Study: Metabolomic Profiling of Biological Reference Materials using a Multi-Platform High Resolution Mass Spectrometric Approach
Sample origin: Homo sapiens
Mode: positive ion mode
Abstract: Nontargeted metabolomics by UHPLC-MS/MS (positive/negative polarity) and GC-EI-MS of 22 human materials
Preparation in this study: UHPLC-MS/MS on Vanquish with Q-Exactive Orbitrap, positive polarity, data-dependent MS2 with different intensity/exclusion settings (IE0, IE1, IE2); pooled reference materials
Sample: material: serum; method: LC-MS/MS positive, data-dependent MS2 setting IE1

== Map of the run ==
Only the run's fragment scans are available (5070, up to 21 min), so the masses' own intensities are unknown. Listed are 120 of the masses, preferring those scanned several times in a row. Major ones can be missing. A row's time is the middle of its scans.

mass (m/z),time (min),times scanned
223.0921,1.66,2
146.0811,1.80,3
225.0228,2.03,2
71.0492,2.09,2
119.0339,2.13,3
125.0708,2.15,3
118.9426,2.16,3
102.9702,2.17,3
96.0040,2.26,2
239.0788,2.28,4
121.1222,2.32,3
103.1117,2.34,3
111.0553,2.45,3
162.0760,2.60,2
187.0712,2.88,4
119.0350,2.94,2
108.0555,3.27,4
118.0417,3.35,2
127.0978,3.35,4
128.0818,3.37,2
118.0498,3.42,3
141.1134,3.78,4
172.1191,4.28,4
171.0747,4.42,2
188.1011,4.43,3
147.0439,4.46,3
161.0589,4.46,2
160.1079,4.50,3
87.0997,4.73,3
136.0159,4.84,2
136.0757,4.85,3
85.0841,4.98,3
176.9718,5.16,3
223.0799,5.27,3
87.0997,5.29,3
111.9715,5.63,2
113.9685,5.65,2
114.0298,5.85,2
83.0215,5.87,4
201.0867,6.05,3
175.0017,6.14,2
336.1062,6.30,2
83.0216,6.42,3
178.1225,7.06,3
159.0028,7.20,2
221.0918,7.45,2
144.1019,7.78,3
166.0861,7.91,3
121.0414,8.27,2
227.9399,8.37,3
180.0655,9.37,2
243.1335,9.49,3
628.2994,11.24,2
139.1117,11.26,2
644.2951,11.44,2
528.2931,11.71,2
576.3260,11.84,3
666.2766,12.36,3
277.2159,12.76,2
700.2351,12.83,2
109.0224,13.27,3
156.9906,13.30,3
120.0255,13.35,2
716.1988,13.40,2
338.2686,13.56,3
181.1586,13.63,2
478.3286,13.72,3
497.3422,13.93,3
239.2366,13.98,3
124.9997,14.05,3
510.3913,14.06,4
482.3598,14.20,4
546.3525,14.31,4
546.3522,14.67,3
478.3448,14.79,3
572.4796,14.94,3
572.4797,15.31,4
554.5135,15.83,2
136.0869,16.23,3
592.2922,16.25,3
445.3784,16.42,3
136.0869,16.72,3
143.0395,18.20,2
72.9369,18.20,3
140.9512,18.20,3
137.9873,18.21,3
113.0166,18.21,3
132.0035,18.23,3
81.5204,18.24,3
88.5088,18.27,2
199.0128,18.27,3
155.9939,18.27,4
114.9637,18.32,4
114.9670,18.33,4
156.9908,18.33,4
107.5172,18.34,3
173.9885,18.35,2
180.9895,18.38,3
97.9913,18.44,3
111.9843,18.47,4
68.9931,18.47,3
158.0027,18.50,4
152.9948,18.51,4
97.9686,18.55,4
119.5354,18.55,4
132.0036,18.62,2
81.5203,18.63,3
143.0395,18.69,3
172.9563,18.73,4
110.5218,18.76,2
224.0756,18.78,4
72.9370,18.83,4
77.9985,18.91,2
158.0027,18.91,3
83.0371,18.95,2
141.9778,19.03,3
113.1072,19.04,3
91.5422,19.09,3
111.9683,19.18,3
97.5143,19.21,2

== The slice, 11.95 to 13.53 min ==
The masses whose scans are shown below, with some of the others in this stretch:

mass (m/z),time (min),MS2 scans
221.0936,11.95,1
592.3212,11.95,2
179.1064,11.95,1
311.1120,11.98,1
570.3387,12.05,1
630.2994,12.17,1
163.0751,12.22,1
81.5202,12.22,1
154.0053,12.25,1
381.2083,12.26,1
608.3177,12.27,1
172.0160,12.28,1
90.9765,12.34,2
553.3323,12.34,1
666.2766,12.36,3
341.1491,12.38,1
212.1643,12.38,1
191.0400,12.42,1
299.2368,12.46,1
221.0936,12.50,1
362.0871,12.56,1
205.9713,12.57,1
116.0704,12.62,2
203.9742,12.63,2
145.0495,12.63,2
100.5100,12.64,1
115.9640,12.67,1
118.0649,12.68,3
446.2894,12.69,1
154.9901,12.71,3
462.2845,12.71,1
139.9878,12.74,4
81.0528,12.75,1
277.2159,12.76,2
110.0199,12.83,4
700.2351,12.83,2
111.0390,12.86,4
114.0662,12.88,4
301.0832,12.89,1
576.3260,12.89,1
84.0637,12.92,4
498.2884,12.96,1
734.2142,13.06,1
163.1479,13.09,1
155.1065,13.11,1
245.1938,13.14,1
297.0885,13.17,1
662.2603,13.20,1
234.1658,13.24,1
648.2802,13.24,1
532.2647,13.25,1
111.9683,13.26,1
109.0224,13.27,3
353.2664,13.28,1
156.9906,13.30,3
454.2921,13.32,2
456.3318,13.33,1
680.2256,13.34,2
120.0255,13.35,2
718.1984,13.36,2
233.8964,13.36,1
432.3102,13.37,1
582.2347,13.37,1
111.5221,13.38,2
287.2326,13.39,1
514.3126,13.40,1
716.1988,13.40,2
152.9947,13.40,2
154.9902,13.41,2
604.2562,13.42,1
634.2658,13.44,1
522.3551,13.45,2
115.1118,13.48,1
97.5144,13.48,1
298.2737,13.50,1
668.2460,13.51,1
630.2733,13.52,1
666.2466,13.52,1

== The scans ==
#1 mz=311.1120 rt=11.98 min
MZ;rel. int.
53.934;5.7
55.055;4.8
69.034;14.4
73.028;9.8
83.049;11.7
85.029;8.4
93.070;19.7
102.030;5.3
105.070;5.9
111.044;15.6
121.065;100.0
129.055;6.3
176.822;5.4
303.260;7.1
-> The ion is C15H19O7+. (p = 0.98).
Assigned peaks: 55.055 C4H7+; 69.034 C4H5O+; 73.028 C3H5O2+; 83.049 C5H7O+; 85.029 C4H5O2+; 93.070 C7H9+; 105.070 C8H9+; 111.044 C6H7O2+; 121.065 C8H9O+; 129.055 C6H9O3+

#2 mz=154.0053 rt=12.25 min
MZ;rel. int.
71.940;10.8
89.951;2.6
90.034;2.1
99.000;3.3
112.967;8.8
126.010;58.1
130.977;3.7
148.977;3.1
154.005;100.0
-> The ion is C7H5ClNO+. (p = 0.95).
Assigned peaks: 99.000 C5H4Cl+; 112.967 C4ClNO+•; 126.010 C6H5ClN+; 154.005 C7H5ClNO+ precursor
Candidates for C7H6ClNO2 [M+H-H2O]+, with the chance of each: 2-amino-5-chlorobenzoic acid, Nc1ccc(Cl)cc1C(=O)O (0.13); 2-Amino-4-chlorobenzoic acid, Nc1cc(Cl)ccc1C(=O)O (0.05); 2-Amino-3-chlorobenzoic acid, Nc1c(Cl)cccc1C(=O)O (0.03); none of these (0.79)

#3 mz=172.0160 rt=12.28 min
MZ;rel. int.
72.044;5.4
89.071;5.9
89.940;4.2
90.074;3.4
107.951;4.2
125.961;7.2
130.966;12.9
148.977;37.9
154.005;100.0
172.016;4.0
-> Likely formula C7H6ClNO2 ([M+H]+, ion C7H7ClNO2+). (p = 0.99). Class: Benzene and substituted derivatives.
Assigned peaks: 72.044 C3H6NO+; 154.005 C7H5ClNO+; 172.016 C7H7ClNO2+ precursor
Candidates for C7H6ClNO2 [M+H]+, with the chance of each: 2-amino-5-chlorobenzoic acid, Nc1ccc(Cl)cc1C(=O)O (0.22); 2-Amino-3-chlorobenzoic acid, Nc1c(Cl)cccc1C(=O)O (0.12); 2-Amino-4-chlorobenzoic acid, Nc1cc(Cl)ccc1C(=O)O (0.12); none of these (0.54)

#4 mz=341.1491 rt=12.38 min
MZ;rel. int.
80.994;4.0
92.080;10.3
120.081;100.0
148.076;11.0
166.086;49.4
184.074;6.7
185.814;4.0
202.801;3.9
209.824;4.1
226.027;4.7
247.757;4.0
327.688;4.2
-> The ion is C19H21N2O4+. (p = 0.94).
Assigned peaks: 120.081 C8H10N+; 148.076 C9H10NO+; 166.086 C9H12NO2+

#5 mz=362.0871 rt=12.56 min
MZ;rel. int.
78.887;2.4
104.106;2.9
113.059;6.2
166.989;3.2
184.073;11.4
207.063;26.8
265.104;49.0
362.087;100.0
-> topiramate, CC1(C)OC2COC3(COS(N)(=O)=O)OC(C)(C)OC3C2O1 or a close isomer (C12H21NO8S, [M+Na]+). (p = 0.91). Class: Dioxolopyrans.
Assigned peaks: 104.106 C5H14NO+; 113.059 C6H9O2+; 207.063 C9H12NaO4+; 265.104 C12H18NaO5+; 362.087 C12H21NNaO8S+ precursor

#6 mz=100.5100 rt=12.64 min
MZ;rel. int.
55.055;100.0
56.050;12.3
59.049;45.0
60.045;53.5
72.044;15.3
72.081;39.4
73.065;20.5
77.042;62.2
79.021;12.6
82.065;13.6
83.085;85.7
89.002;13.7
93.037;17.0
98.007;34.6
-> No confident match or formula.

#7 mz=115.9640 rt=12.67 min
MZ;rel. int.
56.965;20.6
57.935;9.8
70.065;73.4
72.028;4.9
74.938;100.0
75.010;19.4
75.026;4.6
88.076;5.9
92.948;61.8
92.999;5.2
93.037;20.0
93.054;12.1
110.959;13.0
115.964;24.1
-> Probably not a sample metabolite as such: nickel adduct ion, NiC2H4NO+. (p = 0.82)

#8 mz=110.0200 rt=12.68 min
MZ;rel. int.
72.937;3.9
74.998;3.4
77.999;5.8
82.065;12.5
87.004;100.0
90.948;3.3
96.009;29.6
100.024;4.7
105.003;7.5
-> Reads as inorganic or metal-containing ion. (p = 0.92)

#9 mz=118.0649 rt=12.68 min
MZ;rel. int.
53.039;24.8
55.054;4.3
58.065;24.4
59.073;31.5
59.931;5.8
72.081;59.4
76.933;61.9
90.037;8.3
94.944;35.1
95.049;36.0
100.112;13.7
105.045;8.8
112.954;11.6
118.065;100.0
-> The ion is C8H8N+.

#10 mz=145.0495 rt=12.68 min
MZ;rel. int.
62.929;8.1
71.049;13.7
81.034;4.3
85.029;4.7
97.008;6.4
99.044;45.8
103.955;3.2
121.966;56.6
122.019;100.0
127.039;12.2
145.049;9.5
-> The ion is C6H9O4+. Much of the strong signal is not assigned to this ion.

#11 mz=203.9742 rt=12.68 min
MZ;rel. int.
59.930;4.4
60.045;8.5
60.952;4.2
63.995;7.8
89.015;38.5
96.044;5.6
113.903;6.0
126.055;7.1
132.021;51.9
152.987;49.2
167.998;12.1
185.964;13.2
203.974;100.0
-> Likely formula C5H8Cl3NO ([M+H]+, ion C5H9Cl3NO+). (p = 0.79).
Assigned peaks: 60.045 C2H6NO+; 63.995 CH3ClN+; 89.015 C4H6Cl+; 152.987 C5H7Cl2O+; 167.998 C5H8Cl2NO+; 185.964 C5H7Cl3N+; 203.974 C5H9Cl3NO+ precursor

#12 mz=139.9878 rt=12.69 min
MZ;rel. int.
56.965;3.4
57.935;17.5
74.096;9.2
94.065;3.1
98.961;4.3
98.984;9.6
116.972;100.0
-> Reads as inorganic or metal-containing ion. (p = 0.80)

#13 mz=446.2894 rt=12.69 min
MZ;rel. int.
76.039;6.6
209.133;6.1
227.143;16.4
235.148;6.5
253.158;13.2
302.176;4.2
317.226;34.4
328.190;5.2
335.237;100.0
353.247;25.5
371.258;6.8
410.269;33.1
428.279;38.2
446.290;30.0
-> The ion is C26H40NO5+. (p = 0.99). Class: Steroids and steroid derivatives.
Assigned peaks: 76.039 C2H6NO2+; 209.133 C16H17+; 227.143 C16H19O+; 235.148 C18H19+; 253.158 C18H21O+; 302.176 C18H24NO3+; 317.226 C24H29+; 328.190 C20H26NO3+; 335.237 C24H31O+; 353.247 C24H33O2+; 371.258 C24H35O3+; 410.269 C26H36NO3+; 428.279 C26H38NO4+; 446.290 C26H40NO5+ precursor

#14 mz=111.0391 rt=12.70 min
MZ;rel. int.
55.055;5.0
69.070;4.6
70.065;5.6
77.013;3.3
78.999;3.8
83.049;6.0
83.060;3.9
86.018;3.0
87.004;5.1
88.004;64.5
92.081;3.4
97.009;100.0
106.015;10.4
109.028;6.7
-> Not annotated.

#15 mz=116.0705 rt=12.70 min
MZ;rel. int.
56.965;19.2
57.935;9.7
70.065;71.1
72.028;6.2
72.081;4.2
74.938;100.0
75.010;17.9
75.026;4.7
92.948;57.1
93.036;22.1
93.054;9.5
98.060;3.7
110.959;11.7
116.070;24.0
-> The ion is C5H10NO2+. Much of the strong signal is not assigned to this ion.

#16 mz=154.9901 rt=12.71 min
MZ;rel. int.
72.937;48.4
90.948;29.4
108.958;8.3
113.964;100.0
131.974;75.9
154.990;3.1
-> Reads as inorganic or metal-containing ion. (p = 0.80)

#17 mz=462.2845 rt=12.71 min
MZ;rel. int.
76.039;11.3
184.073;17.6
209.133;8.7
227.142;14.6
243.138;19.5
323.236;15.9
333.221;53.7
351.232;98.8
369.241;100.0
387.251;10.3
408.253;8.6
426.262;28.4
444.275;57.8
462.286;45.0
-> The ion is C26H40NO6+. (p = 0.96). Class: Steroids and steroid derivatives.
Assigned peaks: 76.039 C2H6NO2+; 209.133 C16H17+; 227.142 C16H19O+; 243.138 C16H19O2+; 323.236 C23H31O+; 333.221 C24H29O+; 351.232 C24H31O2+; 369.241 C24H33O3+; 387.251 C24H35O4+; 408.253 C26H34NO3+; 426.262 C26H36NO4+; 444.275 C26H38NO5+; 462.286 C26H40NO6+ precursor

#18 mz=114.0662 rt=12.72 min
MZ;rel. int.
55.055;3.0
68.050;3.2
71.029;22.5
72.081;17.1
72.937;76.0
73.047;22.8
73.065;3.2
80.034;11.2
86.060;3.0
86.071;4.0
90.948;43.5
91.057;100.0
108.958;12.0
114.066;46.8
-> Ion formula probably C4H8N3O+. This spectrum alone may not be enough to confirm it. Much of the strong signal is not assigned to this ion.

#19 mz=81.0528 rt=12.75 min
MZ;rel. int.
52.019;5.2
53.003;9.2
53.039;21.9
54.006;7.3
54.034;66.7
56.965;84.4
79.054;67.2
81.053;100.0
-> Unassigned.

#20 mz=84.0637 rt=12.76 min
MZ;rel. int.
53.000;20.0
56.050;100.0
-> Likely formula C4H6N2 ([M+H]+, ion C4H7N2+). The selected precursor is its M+1 isotope peak. (p = 0.75)

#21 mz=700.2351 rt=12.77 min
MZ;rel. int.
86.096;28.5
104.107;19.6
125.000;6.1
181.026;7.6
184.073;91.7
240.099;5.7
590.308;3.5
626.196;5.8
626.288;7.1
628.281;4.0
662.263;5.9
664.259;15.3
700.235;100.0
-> Neutral losses: HCl to 664.259. By mass alone: 104.107 C5H14NO+, 86.096 C5H12N+.

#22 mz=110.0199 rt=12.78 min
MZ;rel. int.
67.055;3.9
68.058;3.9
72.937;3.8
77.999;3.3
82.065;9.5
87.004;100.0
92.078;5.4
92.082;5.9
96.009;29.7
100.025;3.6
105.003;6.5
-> Reads as inorganic or metal-containing ion. (p = 0.92)

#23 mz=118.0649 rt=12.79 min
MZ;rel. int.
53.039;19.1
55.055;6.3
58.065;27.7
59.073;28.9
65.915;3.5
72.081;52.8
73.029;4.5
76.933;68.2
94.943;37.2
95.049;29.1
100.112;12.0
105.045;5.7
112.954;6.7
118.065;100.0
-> The ion is C8H8N+.

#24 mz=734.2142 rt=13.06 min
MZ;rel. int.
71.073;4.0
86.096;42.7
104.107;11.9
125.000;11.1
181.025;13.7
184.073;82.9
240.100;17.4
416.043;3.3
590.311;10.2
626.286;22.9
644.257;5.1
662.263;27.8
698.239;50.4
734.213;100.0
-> Neutral losses: HCl to 698.239. By mass alone: 104.107 C5H14NO+, 86.096 C5H12N+.

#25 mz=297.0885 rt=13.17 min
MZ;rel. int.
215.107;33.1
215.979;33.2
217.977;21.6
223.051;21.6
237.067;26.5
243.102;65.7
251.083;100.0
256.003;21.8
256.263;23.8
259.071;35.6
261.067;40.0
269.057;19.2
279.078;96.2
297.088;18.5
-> The ion is C15H18ClO4+. (p = 0.98).
Assigned peaks: 215.107 C14H15O2+; 223.051 C12H12ClO2+; 237.067 C13H14ClO2+; 243.102 C15H15O3+; 251.083 C14H16ClO2+; 261.067 C15H14ClO2+; 269.057 C13H14ClO4+; 279.078 C15H16ClO3+; 297.088 C15H18ClO4+ precursor

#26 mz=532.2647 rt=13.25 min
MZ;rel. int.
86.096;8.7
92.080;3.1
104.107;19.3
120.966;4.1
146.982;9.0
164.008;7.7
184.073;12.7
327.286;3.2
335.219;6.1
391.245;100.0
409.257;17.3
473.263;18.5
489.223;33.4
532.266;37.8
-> The ion is C23H44NNaO9P+. (p = 0.98). Class: Glycerophospholipids.
Assigned peaks: 86.096 C5H12N+; 104.107 C5H14NO+; 146.982 C2H5NaO4P+; 164.008 C2H8NNaO4P+; 335.219 C18H32NaO4+; 391.245 C21H36NaO5+; 409.257 C21H38NaO6+; 473.263 C22H43NaO7P+; 489.223 C21H39NaO9P+; 532.266 C23H44NNaO9P+ precursor

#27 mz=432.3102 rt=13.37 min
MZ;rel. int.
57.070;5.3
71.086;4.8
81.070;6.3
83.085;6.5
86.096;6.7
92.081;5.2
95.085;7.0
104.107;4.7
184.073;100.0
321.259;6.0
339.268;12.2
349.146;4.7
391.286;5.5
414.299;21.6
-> Formula only (level 4): ion C26H42NO4+; adduct uncertain.
Assigned peaks: 57.070 C4H9+; 71.086 C5H11+; 81.070 C6H9+; 83.085 C6H11+; 86.096 C5H12N+; 95.085 C7H11+; 104.107 C5H14NO+; 321.259 C24H33+; 339.268 C24H35O+; 414.299 C26H40NO3+

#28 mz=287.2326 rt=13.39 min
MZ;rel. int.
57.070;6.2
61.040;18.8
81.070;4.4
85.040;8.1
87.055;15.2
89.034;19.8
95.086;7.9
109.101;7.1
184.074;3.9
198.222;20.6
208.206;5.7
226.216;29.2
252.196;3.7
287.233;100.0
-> The ion is C15H31N2O3+. (p = 0.99).
Assigned peaks: 57.070 C4H9+; 81.070 C6H9+; 85.040 C3H5N2O+; 87.055 C3H7N2O+; 89.034 C2H5N2O2+; 95.086 C7H11+; 109.101 C8H13+; 198.222 C13H28N+; 208.206 C14H26N+; 226.216 C14H28NO+; 252.196 C15H26NO2+; 287.233 C15H31N2O3+ precursor

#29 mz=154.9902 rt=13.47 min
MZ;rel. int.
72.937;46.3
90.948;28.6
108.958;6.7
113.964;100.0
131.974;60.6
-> Reads as inorganic or metal-containing ion. (p = 0.80)

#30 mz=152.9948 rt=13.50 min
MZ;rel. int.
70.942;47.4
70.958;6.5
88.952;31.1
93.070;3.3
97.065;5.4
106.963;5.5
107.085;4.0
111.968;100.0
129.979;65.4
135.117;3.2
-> Reads as inorganic or metal-containing ion. (p = 0.80)

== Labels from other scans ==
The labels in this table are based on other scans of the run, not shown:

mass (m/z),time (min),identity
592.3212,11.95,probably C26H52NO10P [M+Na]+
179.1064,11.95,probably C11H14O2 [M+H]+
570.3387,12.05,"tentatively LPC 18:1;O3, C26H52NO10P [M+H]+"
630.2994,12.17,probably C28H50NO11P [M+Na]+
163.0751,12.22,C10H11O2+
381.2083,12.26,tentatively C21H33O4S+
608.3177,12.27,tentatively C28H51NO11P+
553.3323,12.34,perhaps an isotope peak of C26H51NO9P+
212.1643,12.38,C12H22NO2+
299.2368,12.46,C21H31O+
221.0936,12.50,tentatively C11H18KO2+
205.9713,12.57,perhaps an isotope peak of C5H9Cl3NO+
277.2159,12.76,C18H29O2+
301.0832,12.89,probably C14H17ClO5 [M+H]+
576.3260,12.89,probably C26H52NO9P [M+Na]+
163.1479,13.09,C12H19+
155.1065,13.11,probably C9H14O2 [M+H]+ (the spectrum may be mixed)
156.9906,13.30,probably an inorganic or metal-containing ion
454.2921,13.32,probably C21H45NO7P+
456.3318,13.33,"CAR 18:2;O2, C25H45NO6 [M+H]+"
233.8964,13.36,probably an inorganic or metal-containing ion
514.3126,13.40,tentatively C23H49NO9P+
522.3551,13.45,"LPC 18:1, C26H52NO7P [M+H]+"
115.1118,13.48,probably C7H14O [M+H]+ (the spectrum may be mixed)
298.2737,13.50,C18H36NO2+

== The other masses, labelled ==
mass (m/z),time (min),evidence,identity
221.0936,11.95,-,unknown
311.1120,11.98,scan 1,C15H19O7+
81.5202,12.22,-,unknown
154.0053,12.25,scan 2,C7H5ClNO+
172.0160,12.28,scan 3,probably C7H6ClNO2 [M+H]+
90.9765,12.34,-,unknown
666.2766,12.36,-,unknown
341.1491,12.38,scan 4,C19H21N2O4+
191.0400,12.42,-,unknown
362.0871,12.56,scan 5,"topiramate or an isomer, C12H21NO8S [M+Na]+"
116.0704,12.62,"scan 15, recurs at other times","probably C5H10NO2+ (the spectrum may be mixed) (perhaps background, or a peak's tail)"
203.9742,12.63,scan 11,probably C5H8Cl3NO [M+H]+
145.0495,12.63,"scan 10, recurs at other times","probably C6H9O4+ (the spectrum may be mixed) (perhaps background, or a peak's tail)"
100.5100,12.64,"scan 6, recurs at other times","unknown (perhaps background, or a peak's tail)"
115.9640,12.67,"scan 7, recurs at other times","probably a nickel adduct ion (perhaps background, or a peak's tail)"
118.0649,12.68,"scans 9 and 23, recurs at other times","probably C8H8N+ (perhaps background, or a peak's tail)"
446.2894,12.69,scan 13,C26H40NO5+
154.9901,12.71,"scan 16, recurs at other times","probably an inorganic or metal-containing ion (perhaps background, or a peak's tail)"
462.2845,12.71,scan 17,C26H40NO6+
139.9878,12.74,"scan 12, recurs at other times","probably an inorganic or metal-containing ion (perhaps background, or a peak's tail)"
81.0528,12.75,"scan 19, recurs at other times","unknown (perhaps background, or a peak's tail)"
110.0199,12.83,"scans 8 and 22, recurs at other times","probably an inorganic or metal-containing ion (perhaps background, or a peak's tail)"
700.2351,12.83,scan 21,unknown
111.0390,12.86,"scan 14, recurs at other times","unknown (perhaps background, or a peak's tail)"
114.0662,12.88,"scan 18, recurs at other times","tentatively C4H8N3O+ (the spectrum may be mixed) (perhaps background, or a peak's tail)"
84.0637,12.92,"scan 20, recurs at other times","perhaps an isotope peak of C4H7N2+ (perhaps background, or a peak's tail)"
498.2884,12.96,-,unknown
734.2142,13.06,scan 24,unknown
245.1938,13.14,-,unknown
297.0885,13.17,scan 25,C15H18ClO4+
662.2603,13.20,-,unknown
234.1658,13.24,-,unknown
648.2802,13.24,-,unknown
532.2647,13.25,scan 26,C23H44NNaO9P+
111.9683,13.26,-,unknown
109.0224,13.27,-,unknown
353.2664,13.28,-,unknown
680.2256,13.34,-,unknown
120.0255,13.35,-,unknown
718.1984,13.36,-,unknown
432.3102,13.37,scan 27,C26H42NO4+
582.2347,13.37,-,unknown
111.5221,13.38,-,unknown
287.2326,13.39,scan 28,C15H31N2O3+
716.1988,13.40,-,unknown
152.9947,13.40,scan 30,probably an inorganic or metal-containing ion
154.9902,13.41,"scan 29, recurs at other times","probably an inorganic or metal-containing ion (perhaps background, or a peak's tail)"
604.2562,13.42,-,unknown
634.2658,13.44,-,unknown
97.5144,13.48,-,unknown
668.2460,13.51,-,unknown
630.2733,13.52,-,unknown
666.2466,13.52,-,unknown